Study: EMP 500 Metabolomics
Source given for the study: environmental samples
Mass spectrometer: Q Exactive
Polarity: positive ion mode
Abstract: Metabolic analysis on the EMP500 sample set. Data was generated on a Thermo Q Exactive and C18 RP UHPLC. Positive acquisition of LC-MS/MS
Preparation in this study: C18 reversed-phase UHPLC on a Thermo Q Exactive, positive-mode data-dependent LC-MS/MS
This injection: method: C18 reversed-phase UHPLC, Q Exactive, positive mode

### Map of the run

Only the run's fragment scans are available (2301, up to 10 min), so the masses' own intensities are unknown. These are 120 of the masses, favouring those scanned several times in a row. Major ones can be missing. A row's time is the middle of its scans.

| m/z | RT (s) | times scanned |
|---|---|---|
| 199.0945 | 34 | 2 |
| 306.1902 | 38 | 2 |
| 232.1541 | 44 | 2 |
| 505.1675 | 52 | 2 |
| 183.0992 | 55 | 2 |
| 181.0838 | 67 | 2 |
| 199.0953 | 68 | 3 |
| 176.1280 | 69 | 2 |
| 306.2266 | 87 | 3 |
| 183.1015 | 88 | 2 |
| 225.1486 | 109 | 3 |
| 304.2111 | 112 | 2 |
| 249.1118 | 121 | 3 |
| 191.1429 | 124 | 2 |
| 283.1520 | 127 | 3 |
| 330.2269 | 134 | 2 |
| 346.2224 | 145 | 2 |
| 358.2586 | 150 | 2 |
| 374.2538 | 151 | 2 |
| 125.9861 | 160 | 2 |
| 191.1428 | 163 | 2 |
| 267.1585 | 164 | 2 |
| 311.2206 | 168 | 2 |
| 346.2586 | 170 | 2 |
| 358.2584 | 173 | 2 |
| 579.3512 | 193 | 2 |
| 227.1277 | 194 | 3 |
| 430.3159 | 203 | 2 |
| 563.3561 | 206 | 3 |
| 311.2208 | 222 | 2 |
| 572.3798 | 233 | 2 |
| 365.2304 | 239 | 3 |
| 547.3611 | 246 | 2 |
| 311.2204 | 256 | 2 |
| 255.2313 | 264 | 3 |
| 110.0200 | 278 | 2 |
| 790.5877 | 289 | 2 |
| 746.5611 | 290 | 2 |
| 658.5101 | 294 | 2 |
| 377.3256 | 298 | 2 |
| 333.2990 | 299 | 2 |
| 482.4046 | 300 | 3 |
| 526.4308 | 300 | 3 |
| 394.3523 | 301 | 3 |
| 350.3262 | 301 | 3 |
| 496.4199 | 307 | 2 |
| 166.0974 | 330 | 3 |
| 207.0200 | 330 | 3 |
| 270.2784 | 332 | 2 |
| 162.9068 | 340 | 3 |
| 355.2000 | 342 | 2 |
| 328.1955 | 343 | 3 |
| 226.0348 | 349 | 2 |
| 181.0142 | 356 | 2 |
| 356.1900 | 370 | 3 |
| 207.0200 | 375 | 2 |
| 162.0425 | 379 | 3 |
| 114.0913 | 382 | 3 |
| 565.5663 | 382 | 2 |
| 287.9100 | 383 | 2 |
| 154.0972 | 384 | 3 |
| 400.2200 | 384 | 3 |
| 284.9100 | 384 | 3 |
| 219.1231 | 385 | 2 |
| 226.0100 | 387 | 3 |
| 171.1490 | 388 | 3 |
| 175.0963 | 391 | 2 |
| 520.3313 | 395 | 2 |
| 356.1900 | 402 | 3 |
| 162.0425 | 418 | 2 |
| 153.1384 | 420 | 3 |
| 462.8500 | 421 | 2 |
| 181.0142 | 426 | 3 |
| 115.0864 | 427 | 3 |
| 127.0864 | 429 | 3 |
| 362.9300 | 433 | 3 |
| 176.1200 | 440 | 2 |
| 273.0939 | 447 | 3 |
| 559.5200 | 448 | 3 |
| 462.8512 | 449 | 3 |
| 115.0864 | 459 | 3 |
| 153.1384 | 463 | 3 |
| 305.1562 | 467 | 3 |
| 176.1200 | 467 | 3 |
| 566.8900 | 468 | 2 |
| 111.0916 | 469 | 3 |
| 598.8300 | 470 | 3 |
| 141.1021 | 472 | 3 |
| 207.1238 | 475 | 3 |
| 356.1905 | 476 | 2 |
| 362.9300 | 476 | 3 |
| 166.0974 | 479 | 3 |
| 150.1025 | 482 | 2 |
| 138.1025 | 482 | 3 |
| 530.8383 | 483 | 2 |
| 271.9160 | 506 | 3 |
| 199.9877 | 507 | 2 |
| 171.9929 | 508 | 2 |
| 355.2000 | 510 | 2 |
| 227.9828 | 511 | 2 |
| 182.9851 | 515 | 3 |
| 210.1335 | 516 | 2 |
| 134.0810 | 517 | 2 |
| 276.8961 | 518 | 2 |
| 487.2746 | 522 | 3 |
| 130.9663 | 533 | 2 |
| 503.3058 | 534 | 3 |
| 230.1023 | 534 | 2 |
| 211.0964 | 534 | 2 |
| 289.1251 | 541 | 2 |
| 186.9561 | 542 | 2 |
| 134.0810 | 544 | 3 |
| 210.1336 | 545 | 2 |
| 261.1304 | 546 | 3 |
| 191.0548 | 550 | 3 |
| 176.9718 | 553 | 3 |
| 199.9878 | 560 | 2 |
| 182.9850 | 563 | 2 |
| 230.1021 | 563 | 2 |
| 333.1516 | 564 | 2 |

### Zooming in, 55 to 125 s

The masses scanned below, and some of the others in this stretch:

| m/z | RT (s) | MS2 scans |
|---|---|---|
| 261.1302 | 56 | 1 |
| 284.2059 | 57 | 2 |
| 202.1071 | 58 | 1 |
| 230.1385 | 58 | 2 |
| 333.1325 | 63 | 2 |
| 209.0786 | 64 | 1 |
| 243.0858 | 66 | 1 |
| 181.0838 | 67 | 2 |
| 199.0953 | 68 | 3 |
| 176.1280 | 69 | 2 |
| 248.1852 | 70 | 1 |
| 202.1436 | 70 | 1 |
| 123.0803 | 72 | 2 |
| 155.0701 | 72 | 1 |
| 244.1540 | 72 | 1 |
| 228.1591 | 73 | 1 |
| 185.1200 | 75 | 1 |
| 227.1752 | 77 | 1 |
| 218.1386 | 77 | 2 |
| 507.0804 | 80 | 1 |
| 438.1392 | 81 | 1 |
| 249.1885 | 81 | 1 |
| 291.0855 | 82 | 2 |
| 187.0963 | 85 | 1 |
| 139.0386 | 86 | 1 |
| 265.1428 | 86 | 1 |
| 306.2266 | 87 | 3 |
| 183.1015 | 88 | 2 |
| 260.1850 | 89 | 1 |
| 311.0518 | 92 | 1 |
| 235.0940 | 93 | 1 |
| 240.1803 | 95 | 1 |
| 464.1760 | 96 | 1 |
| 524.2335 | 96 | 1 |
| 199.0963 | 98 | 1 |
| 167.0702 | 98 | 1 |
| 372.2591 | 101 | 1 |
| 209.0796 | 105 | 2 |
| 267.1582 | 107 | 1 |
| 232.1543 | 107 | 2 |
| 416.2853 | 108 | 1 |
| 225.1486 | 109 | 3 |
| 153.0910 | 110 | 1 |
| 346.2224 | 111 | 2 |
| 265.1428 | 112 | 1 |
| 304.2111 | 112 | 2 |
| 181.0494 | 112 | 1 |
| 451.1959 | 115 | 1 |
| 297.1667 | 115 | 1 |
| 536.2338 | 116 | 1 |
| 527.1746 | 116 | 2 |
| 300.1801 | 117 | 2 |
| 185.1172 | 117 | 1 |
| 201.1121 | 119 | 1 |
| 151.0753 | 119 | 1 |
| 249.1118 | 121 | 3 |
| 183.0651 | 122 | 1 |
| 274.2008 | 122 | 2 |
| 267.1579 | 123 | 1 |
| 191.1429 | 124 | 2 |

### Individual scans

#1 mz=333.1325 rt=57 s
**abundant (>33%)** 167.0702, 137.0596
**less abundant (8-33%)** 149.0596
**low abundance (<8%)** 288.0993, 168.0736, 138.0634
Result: Composition C18H21O6+; not identified further.
Peak formulas, by exact mass: 137.0596: C8H9O2+ loss of C10H12O4 | 149.0596: C9H9O2+ loss of C9H12O4 | 167.0702: C9H11O3+ loss of C9H10O3

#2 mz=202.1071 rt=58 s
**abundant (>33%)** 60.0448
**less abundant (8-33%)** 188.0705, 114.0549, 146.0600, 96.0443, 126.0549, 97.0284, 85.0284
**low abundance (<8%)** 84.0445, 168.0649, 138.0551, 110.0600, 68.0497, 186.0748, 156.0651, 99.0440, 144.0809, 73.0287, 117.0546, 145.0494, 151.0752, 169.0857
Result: Composition C9H16NO4+; not identified further.
Peak formulas, by exact mass: 60.0448: C2H6NO+ loss of C7H10O3 | 68.0497: C4H6N+ loss of C5H10O4 | 84.0445: C4H6NO+ loss of C5H10O3 | 85.0284: C4H5O2+ loss of C5H11NO2 | 96.0443: C5H6NO+ loss of C4H10O3 | 97.0284: C5H5O2+ loss of C4H11NO2 | 110.0600: C6H8NO+ loss of C3H8O3 | 114.0549: C5H8NO2+ loss of C4H8O2 | 126.0549: C6H8NO2+ loss of C3H8O2 | 138.0551: C7H8NO2+ | 156.0651: C7H10NO3+ loss of C2H6O | 168.0649: C8H10NO3+

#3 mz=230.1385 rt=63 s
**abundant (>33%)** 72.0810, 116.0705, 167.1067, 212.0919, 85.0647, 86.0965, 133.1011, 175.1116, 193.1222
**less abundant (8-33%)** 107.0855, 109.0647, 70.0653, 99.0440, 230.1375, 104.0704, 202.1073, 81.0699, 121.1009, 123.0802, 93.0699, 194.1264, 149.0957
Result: Composition C11H20NO4+; not identified further.
Peak formulas, by exact mass: 81.0699: C6H9+ loss of C5H11NO4 | 85.0647: C5H9O+ loss of C6H11NO3 | 93.0699: C7H9+ loss of C4H11NO4 | 99.0440: C5H7O2+ loss of C6H13NO2 | 107.0855: C8H11+ loss of C3H9NO4 | 109.0647: C7H9O+ loss of C4H11NO3 | 121.1009: C9H13+ loss of C2H7NO4 | 123.0802: C8H11O+ loss of C3H9NO3 | 133.1011: C10H13+ | 149.0957: C10H13O+ | 167.1067: C10H15O2+ loss of CH5NO2 | 202.1073: C9H16NO4+ loss of C2H4 | 230.1375: C11H20NO4+ precursor

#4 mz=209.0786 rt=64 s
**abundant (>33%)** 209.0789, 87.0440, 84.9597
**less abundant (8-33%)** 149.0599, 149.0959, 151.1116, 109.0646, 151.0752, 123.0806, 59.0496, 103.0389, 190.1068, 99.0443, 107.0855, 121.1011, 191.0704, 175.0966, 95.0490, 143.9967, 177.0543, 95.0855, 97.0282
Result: Composition C9H14NaO4+; not identified further. This ion alone may not settle the call.
Peak formulas, by exact mass: 59.0496: C3H7O+ loss of C6H7NaO3 | 87.0440: C4H7O2+ loss of C5H7NaO2 | 95.0490: C6H7O+ loss of C3H7NaO3 | 95.0855: C7H11+ loss of C2H3NaO4 | 97.0282: C5H5O2+ loss of C4H9NaO2 | 99.0443: C5H7O2+ loss of C4H7NaO2 | 103.0389: C4H7O3+ loss of C5H7NaO | 107.0855: C8H11+ loss of CH3NaO4 | 109.0646: C7H9O+ loss of C2H5NaO3 | 123.0806: C8H11O+ loss of CH3NaO3 | 149.0599: C9H9O2+ | 151.0752: C9H11O2+ | 209.0789: C9H14NaO4+ precursor

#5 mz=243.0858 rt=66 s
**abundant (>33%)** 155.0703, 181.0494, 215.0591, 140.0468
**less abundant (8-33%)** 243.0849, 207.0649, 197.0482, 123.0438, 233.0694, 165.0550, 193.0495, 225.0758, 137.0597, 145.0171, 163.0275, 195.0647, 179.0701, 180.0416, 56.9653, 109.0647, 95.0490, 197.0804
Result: Likely formula C11H14O6 ([M+H]+, ion C11H15O6+). Likely class: Organooxygen compounds.
Peak formulas, by exact mass: 95.0490: C6H7O+ loss of C5H8O5 | 109.0647: C7H9O+ loss of C4H6O5 | 123.0438: C7H7O2+ loss of C4H8O4 | 137.0597: C8H9O2+ loss of C3H6O4 | 140.0468: C7H8O3+• | 155.0703: C8H11O3+ loss of C3H4O3 | 165.0550: C9H9O3+ loss of C2H6O3 | 179.0701: C10H11O3+ loss of CH2O2 + H2O | 180.0416: C9H8O4+• | 181.0494: C9H9O4+ loss of C2H6O2 | 193.0495: C10H9O4+ | 195.0647: C10H11O4+ loss of CH4O2 | 197.0804: C10H13O4+ loss of CH2O2 | 207.0649: C11H11O4+ loss of 2 H2O | 225.0758: C11H13O5+ loss of H2O | 243.0849: C11H15O6+ precursor
Ranked candidates for C11H14O6 [M+H]+: 2,3-dihydroxy-1-(4-hydroxy-3,5-dimethoxyphenyl)propan-1-one, COc1cc(C(=O)C(O)CO)cc(OC)c1O: 0.48 | methyl 2-hydroxy-2-(4-hydroxy-3,5-dimethoxyphenyl)acetate, COC(=O)C(O)c1cc(OC)c(O)c(OC)c1: 0.04 | none of these: 0.48

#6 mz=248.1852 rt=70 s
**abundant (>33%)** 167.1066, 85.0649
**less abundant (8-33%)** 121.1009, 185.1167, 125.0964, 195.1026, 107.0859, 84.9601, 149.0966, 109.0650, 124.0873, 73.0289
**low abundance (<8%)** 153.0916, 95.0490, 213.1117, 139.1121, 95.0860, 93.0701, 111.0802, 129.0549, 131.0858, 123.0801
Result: Likely formula C12H22O4 ([M+NH4]+, ion C12H26NO4+).
Peak formulas, by exact mass: 73.0289: C3H5O2+ loss of C9H21NO2 | 85.0649: C5H9O+ loss of C7H17NO3 | 93.0701: C7H9+ | 95.0490: C6H7O+ | 95.0860: C7H11+ | 107.0859: C8H11+ | 109.0650: C7H9O+ | 111.0802: C7H11O+ | 121.1009: C9H13+ | 123.0801: C8H11O+ | 125.0964: C8H13O+ | 129.0549: C6H9O3+ | 131.0858: C10H11+ | 139.1121: C9H15O+ | 149.0966: C10H13O+ | 153.0916: C9H13O2+ | 167.1066: C10H15O2+ | 185.1167: C10H17O3+

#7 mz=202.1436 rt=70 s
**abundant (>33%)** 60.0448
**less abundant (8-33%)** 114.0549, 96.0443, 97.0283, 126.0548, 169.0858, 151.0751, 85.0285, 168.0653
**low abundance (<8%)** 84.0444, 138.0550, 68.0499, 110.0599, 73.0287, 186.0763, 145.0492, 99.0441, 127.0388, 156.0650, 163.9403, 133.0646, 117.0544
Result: Composition C10H20NO3+; not identified further.
Peak formulas, by exact mass: 60.0448: C2H6NO+ loss of C8H14O2 | 68.0499: C4H6N+ loss of C6H14O3 | 73.0287: C3H5O2+ loss of C7H15NO | 84.0444: C4H6NO+ loss of C6H14O2 | 85.0285: C4H5O2+ loss of C6H15NO | 96.0443: C5H6NO+ | 97.0283: C5H5O2+ | 99.0441: C5H7O2+ loss of C5H13NO | 110.0599: C6H8NO+ | 114.0549: C5H8NO2+ loss of C5H12O

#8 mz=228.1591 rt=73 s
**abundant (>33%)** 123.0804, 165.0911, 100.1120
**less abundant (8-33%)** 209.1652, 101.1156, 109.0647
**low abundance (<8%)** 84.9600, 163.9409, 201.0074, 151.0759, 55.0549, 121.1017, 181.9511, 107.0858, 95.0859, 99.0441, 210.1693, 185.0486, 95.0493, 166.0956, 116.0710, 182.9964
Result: Composition C12H22NO3+; not identified further.
Peak formulas, by exact mass: 55.0549: C4H7+ loss of C8H15NO3 | 100.1120: C6H14N+ loss of C6H8O3 | 109.0647: C7H9O+ loss of C5H13NO2 | 121.1017: C9H13+ loss of C3H9NO3 | 123.0804: C8H11O+ loss of C4H11NO2 | 151.0759: C9H11O2+ | 165.0911: C10H13O2+

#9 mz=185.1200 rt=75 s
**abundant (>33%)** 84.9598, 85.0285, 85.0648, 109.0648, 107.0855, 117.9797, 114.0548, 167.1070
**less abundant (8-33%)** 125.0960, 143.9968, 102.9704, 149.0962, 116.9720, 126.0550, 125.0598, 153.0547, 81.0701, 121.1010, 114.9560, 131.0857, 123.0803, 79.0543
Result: Fragments with one fitting formula: 131.0857 C10H11+. Formula: undetermined. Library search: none.

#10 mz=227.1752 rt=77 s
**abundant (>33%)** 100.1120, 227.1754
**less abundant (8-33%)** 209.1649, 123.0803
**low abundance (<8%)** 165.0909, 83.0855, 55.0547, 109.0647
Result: Composition C12H23N2O2+; not identified further.
Peak formulas, by exact mass: 83.0855: C6H11+ loss of C6H12N2O2 | 100.1120: C6H14N+ loss of C6H9NO2 | 123.0803: C8H11O+ loss of C4H12N2O | 209.1649: C12H21N2O+ loss of H2O | 227.1754: C12H23N2O2+ precursor

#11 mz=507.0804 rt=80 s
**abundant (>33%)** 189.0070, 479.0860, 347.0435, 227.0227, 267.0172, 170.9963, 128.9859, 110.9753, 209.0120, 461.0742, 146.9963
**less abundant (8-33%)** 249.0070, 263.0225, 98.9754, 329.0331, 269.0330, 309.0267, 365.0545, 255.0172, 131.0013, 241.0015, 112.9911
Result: Likely metal adduct ion.

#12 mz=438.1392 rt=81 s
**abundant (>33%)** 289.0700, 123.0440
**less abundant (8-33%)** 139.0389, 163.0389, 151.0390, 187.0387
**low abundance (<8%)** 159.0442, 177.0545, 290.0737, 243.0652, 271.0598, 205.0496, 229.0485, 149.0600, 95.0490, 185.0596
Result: Likely formula C20H20O10 ([M+NH4]+, ion C20H24NO10+). Likely class: Flavonoids.
Peak formulas, by exact mass: 123.0440: C7H7O2+ | 139.0389: C7H7O3+ | 151.0390: C8H7O3+ | 159.0442: C10H7O2+ | 163.0389: C9H7O3+ | 177.0545: C10H9O3+ | 187.0387: C11H7O3+ | 289.0700: C15H13O6+ loss of C5H11NO4

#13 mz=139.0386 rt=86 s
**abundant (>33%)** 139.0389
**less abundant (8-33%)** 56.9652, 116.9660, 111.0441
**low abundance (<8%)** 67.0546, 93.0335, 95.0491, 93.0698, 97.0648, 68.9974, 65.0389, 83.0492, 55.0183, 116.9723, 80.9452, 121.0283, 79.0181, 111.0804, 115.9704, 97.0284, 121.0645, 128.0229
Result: Composition C7H7O3+; not identified further.

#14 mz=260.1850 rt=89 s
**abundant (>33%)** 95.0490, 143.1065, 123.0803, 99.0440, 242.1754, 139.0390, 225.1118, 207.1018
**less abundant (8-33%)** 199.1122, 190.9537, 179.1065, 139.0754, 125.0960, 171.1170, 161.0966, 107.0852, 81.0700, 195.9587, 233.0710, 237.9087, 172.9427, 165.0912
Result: Best ion formula, uncertain: C13H26NO4+.
Peak formulas, by exact mass: 81.0700: C6H9+ loss of C7H17NO4 | 95.0490: C6H7O+ | 99.0440: C5H7O2+ loss of C8H19NO2 | 107.0852: C8H11+ | 123.0803: C8H11O+ | 125.0960: C8H13O+ loss of C5H13NO3 | 139.0390: C7H7O3+ | 139.0754: C8H11O2+ | 143.1065: C8H15O2+ loss of C5H11NO2 | 161.0966: C11H13O+ | 165.0912: C10H13O2+ | 171.1170: C13H15+ | 179.1065: C11H15O2+ | 242.1754: C13H24NO3+ loss of H2O

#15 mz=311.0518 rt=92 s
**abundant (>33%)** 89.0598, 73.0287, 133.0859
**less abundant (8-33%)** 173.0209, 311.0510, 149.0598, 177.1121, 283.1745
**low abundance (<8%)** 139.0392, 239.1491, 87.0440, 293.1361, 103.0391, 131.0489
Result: Best ion formula, uncertain: C15H12NaO6+. This ion alone may not settle the call.

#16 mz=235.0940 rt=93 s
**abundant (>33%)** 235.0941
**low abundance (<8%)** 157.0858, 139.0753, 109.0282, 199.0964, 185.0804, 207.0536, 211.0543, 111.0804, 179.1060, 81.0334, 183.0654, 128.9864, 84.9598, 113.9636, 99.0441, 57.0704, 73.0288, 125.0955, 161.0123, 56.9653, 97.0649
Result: Best ion formula, uncertain: C11H16NaO4+.
Peak formulas, by exact mass: 57.0704: C4H9+ loss of C7H7NaO4 | 73.0288: C3H5O2+ loss of C8H11NaO2 | 81.0334: C5H5O+ loss of C6H11NaO3 | 97.0649: C6H9O+ loss of C5H7NaO3 | 99.0441: C5H7O2+ loss of C6H9NaO2 | 109.0282: C6H5O2+ loss of C5H11NaO2 | 111.0804: C7H11O+ loss of C4H5NaO3 | 125.0955: C8H13O+ loss of C3H3NaO3 | 139.0753: C8H11O2+ loss of C3H5NaO2 | 157.0858: C8H13O3+ loss of C3H3NaO | 183.0654: C9H11O4+ loss of C2H5Na | 185.0804: C9H13O4+ loss of C2H3Na | 199.0964: C10H15O4+ loss of CHNa | 235.0941: C11H16NaO4+ precursor

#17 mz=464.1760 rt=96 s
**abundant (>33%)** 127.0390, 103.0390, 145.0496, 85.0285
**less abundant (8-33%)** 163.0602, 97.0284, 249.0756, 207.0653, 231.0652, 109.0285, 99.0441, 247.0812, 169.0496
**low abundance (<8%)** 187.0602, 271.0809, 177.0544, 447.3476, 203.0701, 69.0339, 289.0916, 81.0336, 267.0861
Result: [M+NH4]+ of C19H26O12; a weak lead is COc1cc(OC2OC(COC(=O)CC(C)(O)CC(=O)O)C(O)C(O)C2O)ccc1O or something close to it.
Peak formulas, by exact mass: 85.0285: C4H5O2+ | 97.0284: C5H5O2+ | 99.0441: C5H7O2+ | 103.0390: C4H7O3+ | 109.0285: C6H5O2+ | 127.0390: C6H7O3+ | 145.0496: C6H9O4+ | 163.0602: C6H11O5+ | 169.0496: C8H9O4+ | 177.0544: C10H9O3+ | 187.0602: C8H11O5+ | 203.0701: C12H11O3+ | 207.0653: C11H11O4+ | 231.0652: C13H11O4+ | 247.0812: C10H15O7+ | 249.0756: C13H13O5+ | 271.0809: C12H15O7+ loss of C7H15NO5
Ranked candidates for C19H26O12 [M+NH4]+: COc1cc(OC2OC(COC(=O)CC(C)(O)CC(=O)O)C(O)C(O)C2O)ccc1O: 0.28 | none of these: 0.72

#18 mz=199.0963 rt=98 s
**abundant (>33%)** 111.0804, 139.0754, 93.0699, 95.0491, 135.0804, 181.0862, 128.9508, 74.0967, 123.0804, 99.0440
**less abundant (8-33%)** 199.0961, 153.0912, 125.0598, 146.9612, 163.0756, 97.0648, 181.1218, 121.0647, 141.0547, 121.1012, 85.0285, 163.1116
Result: Likely formula C10H14O4 ([M+H]+, ion C10H15O4+).
Peak formulas, by exact mass: 85.0285: C4H5O2+ loss of C6H10O2 | 93.0699: C7H9+ loss of C3H6O4 | 95.0491: C6H7O+ loss of C4H8O3 | 97.0648: C6H9O+ loss of C4H6O3 | 99.0440: C5H7O2+ loss of C5H8O2 | 111.0804: C7H11O+ loss of C3H4O3 | 121.0647: C8H9O+ loss of C2H6O3 | 121.1012: C9H13+ loss of CH2O4 | 123.0804: C8H11O+ loss of C2H4O3 | 125.0598: C7H9O2+ loss of C3H6O2 | 135.0804: C9H11O+ loss of CH2O2 + H2O | 139.0754: C8H11O2+ loss of C2H4O2 | 141.0547: C7H9O3+ loss of C3H6O | 153.0912: C9H13O2+ loss of CH2O2 | 163.0756: C10H11O2+ loss of 2 H2O | 181.0862: C10H13O3+ loss of H2O | 199.0961: C10H15O4+ precursor

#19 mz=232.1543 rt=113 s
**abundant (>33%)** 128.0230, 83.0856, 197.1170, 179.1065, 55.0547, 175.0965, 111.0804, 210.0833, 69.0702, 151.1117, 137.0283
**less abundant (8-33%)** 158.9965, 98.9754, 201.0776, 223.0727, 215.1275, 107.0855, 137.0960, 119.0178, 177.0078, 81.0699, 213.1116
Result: Composition C11H22NO4+; not identified further.
Peak formulas, by exact mass: 55.0547: C4H7+ loss of C7H15NO4 | 69.0702: C5H9+ loss of C6H13NO4 | 81.0699: C6H9+ loss of C5H13NO4 | 83.0856: C6H11+ loss of C5H11NO4 | 107.0855: C8H11+ | 111.0804: C7H11O+ loss of C4H11NO3 | 137.0960: C9H13O+ | 151.1117: C10H15O+ | 175.0965: C8H15O4+ loss of C3H7N | 179.1065: C11H15O2+ loss of 2 H2O + NH3 | 197.1170: C11H17O3+ loss of H2O + NH3 | 215.1275: C11H19O4+ loss of NH3

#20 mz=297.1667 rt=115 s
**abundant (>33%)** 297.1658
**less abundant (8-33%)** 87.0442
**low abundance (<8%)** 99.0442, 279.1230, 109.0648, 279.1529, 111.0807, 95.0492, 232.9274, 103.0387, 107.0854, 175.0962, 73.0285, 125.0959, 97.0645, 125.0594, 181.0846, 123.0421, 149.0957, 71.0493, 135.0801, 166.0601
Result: Fragments with one fitting formula: 111.0807 C7H11O+, 107.0854 C8H11+, 103.0387 C4H7O3+, 87.0442 C4H7O2+, 73.0285 C3H5O2+, 71.0493 C4H7O+. Ranked ion formulas (unconfirmed): C14H26NaO5+, score 0.20. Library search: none.

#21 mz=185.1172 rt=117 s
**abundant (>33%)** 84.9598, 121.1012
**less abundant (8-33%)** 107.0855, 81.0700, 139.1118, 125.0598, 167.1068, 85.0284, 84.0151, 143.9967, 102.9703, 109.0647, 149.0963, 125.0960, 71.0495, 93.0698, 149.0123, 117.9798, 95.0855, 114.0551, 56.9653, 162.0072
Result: Likely formula C10H16O3 ([M+H]+, ion C10H17O3+).
Peak formulas, by exact mass: 71.0495: C4H7O+ loss of C6H10O2 | 81.0700: C6H9+ loss of C4H8O3 | 85.0284: C4H5O2+ loss of C6H12O | 93.0698: C7H9+ loss of C3H8O3 | 95.0855: C7H11+ loss of C3H6O3 | 107.0855: C8H11+ loss of C2H6O3 | 109.0647: C7H9O+ loss of C3H8O2 | 121.1012: C9H13+ loss of CH2O2 + H2O | 125.0598: C7H9O2+ loss of C3H8O | 125.0960: C8H13O+ loss of C2H4O2 | 139.1118: C9H15O+ loss of CH2O2 | 149.0963: C10H13O+ loss of 2 H2O | 167.1068: C10H15O2+ loss of H2O

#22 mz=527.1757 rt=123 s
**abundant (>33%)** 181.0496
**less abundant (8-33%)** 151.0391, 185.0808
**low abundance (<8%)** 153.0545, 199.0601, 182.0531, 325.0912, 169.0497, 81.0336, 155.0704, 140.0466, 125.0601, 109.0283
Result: [M+H]+ of C24H30O13; a weak lead is COc1cc(C(=O)OCC2OC(Oc3cc(OC)c(OC)c(OC)c3)C(O)C(O)C2O)cc(OC)c1O or something close to it. Likely class: Tannins.
Peak formulas, by exact mass: 151.0391: C8H7O3+ | 153.0545: C8H9O3+ | 181.0496: C9H9O4+ | 185.0808: C9H13O4+ | 199.0601: C9H11O5+ | 325.0912: C15H17O8+
Ranked candidates for C24H30O13 [M+H]+: COc1cc(C(=O)OCC2OC(Oc3cc(OC)c(OC)c(OC)c3)C(O)C(O)C2O)cc(OC)c1O: 0.12 | COc1cc(OC)c(OC2OC(COC(=O)c3cc(OC)c(O)c(OC)c3)C(O)C(O)C2O)c(OC)c1 (in silico): 0.04 | none of these: 0.84

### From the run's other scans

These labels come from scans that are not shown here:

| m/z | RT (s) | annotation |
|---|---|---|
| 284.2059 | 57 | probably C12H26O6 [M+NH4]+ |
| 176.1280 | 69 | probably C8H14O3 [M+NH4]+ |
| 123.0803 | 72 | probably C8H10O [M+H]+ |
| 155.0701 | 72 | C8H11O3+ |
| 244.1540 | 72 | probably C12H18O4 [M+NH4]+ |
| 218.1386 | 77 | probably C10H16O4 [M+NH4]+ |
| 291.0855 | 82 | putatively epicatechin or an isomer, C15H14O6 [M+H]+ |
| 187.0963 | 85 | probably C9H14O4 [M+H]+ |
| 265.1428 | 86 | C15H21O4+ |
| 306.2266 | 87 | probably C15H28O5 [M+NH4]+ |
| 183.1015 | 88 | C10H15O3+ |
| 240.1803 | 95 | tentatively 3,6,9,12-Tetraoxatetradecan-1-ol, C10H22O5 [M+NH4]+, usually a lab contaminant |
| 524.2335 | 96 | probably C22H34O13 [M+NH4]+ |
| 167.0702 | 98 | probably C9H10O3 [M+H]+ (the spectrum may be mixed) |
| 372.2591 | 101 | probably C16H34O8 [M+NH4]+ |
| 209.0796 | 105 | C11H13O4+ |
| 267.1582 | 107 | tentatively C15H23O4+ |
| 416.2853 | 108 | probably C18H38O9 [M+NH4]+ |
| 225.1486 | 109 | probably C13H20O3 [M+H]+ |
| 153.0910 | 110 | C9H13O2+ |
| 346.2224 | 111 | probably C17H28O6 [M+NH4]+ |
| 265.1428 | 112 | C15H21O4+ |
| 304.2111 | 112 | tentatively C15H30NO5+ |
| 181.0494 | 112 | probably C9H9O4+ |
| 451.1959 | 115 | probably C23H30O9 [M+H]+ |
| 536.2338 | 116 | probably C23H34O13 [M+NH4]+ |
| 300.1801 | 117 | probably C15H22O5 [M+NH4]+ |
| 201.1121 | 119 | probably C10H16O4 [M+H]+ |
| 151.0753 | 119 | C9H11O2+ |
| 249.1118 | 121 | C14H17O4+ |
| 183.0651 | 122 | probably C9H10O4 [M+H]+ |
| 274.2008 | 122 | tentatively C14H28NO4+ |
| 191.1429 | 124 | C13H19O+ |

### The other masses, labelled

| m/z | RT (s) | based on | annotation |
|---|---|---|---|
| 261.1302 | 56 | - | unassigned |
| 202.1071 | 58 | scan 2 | C9H16NO4+ |
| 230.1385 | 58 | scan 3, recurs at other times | C11H20NO4+ (perhaps background, or a peak's tail) |
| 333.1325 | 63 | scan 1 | C18H21O6+ |
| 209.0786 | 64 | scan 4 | probably C9H14NaO4+ |
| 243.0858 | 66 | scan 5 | probably C11H14O6 [M+H]+ |
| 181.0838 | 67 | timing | probably [M+Na]+ of the molecule that gives 176.1280 (C8H14O3) |
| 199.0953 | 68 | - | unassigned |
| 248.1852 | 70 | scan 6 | probably C12H22O4 [M+NH4]+ |
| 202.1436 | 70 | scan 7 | C10H20NO3+ |
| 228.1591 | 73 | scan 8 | C12H22NO3+ |
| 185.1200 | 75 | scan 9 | unassigned |
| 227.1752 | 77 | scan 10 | C12H23N2O2+ |
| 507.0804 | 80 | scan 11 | probably a metal adduct ion |
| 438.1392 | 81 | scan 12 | probably C20H20O10 [M+NH4]+ |
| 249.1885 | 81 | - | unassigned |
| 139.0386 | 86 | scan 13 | probably C7H7O3+ |
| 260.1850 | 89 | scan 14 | tentatively C13H26NO4+ |
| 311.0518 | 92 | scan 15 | tentatively C15H12NaO6+ |
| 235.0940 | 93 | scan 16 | tentatively C11H16NaO4+ |
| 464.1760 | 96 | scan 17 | tentatively COc1cc(OC2OC(COC(=O)CC(C)(O)CC(=O)O)C(O)C(O)C2O)ccc1O or an isomer, C19H26O12 [M+NH4]+ |
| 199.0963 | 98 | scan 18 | probably C10H14O4 [M+H]+ |
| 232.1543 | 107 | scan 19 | C11H22NO4+ |
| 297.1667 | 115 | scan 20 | unassigned |
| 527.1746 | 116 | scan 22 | tentatively COc1cc(C(=O)OCC2OC(Oc3cc(OC)c(OC)c(OC)c3)C(O)C(O)C2O)cc(OC)c1O or an isomer, C24H30O13 [M+H]+ |
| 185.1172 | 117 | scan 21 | probably C10H16O3 [M+H]+ |
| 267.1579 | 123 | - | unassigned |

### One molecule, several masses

- At 69 s, 2 masses probably come from one molecule, C8H14O3: 176.1280 [M+NH4]+ and 181.0838 [M+Na]+.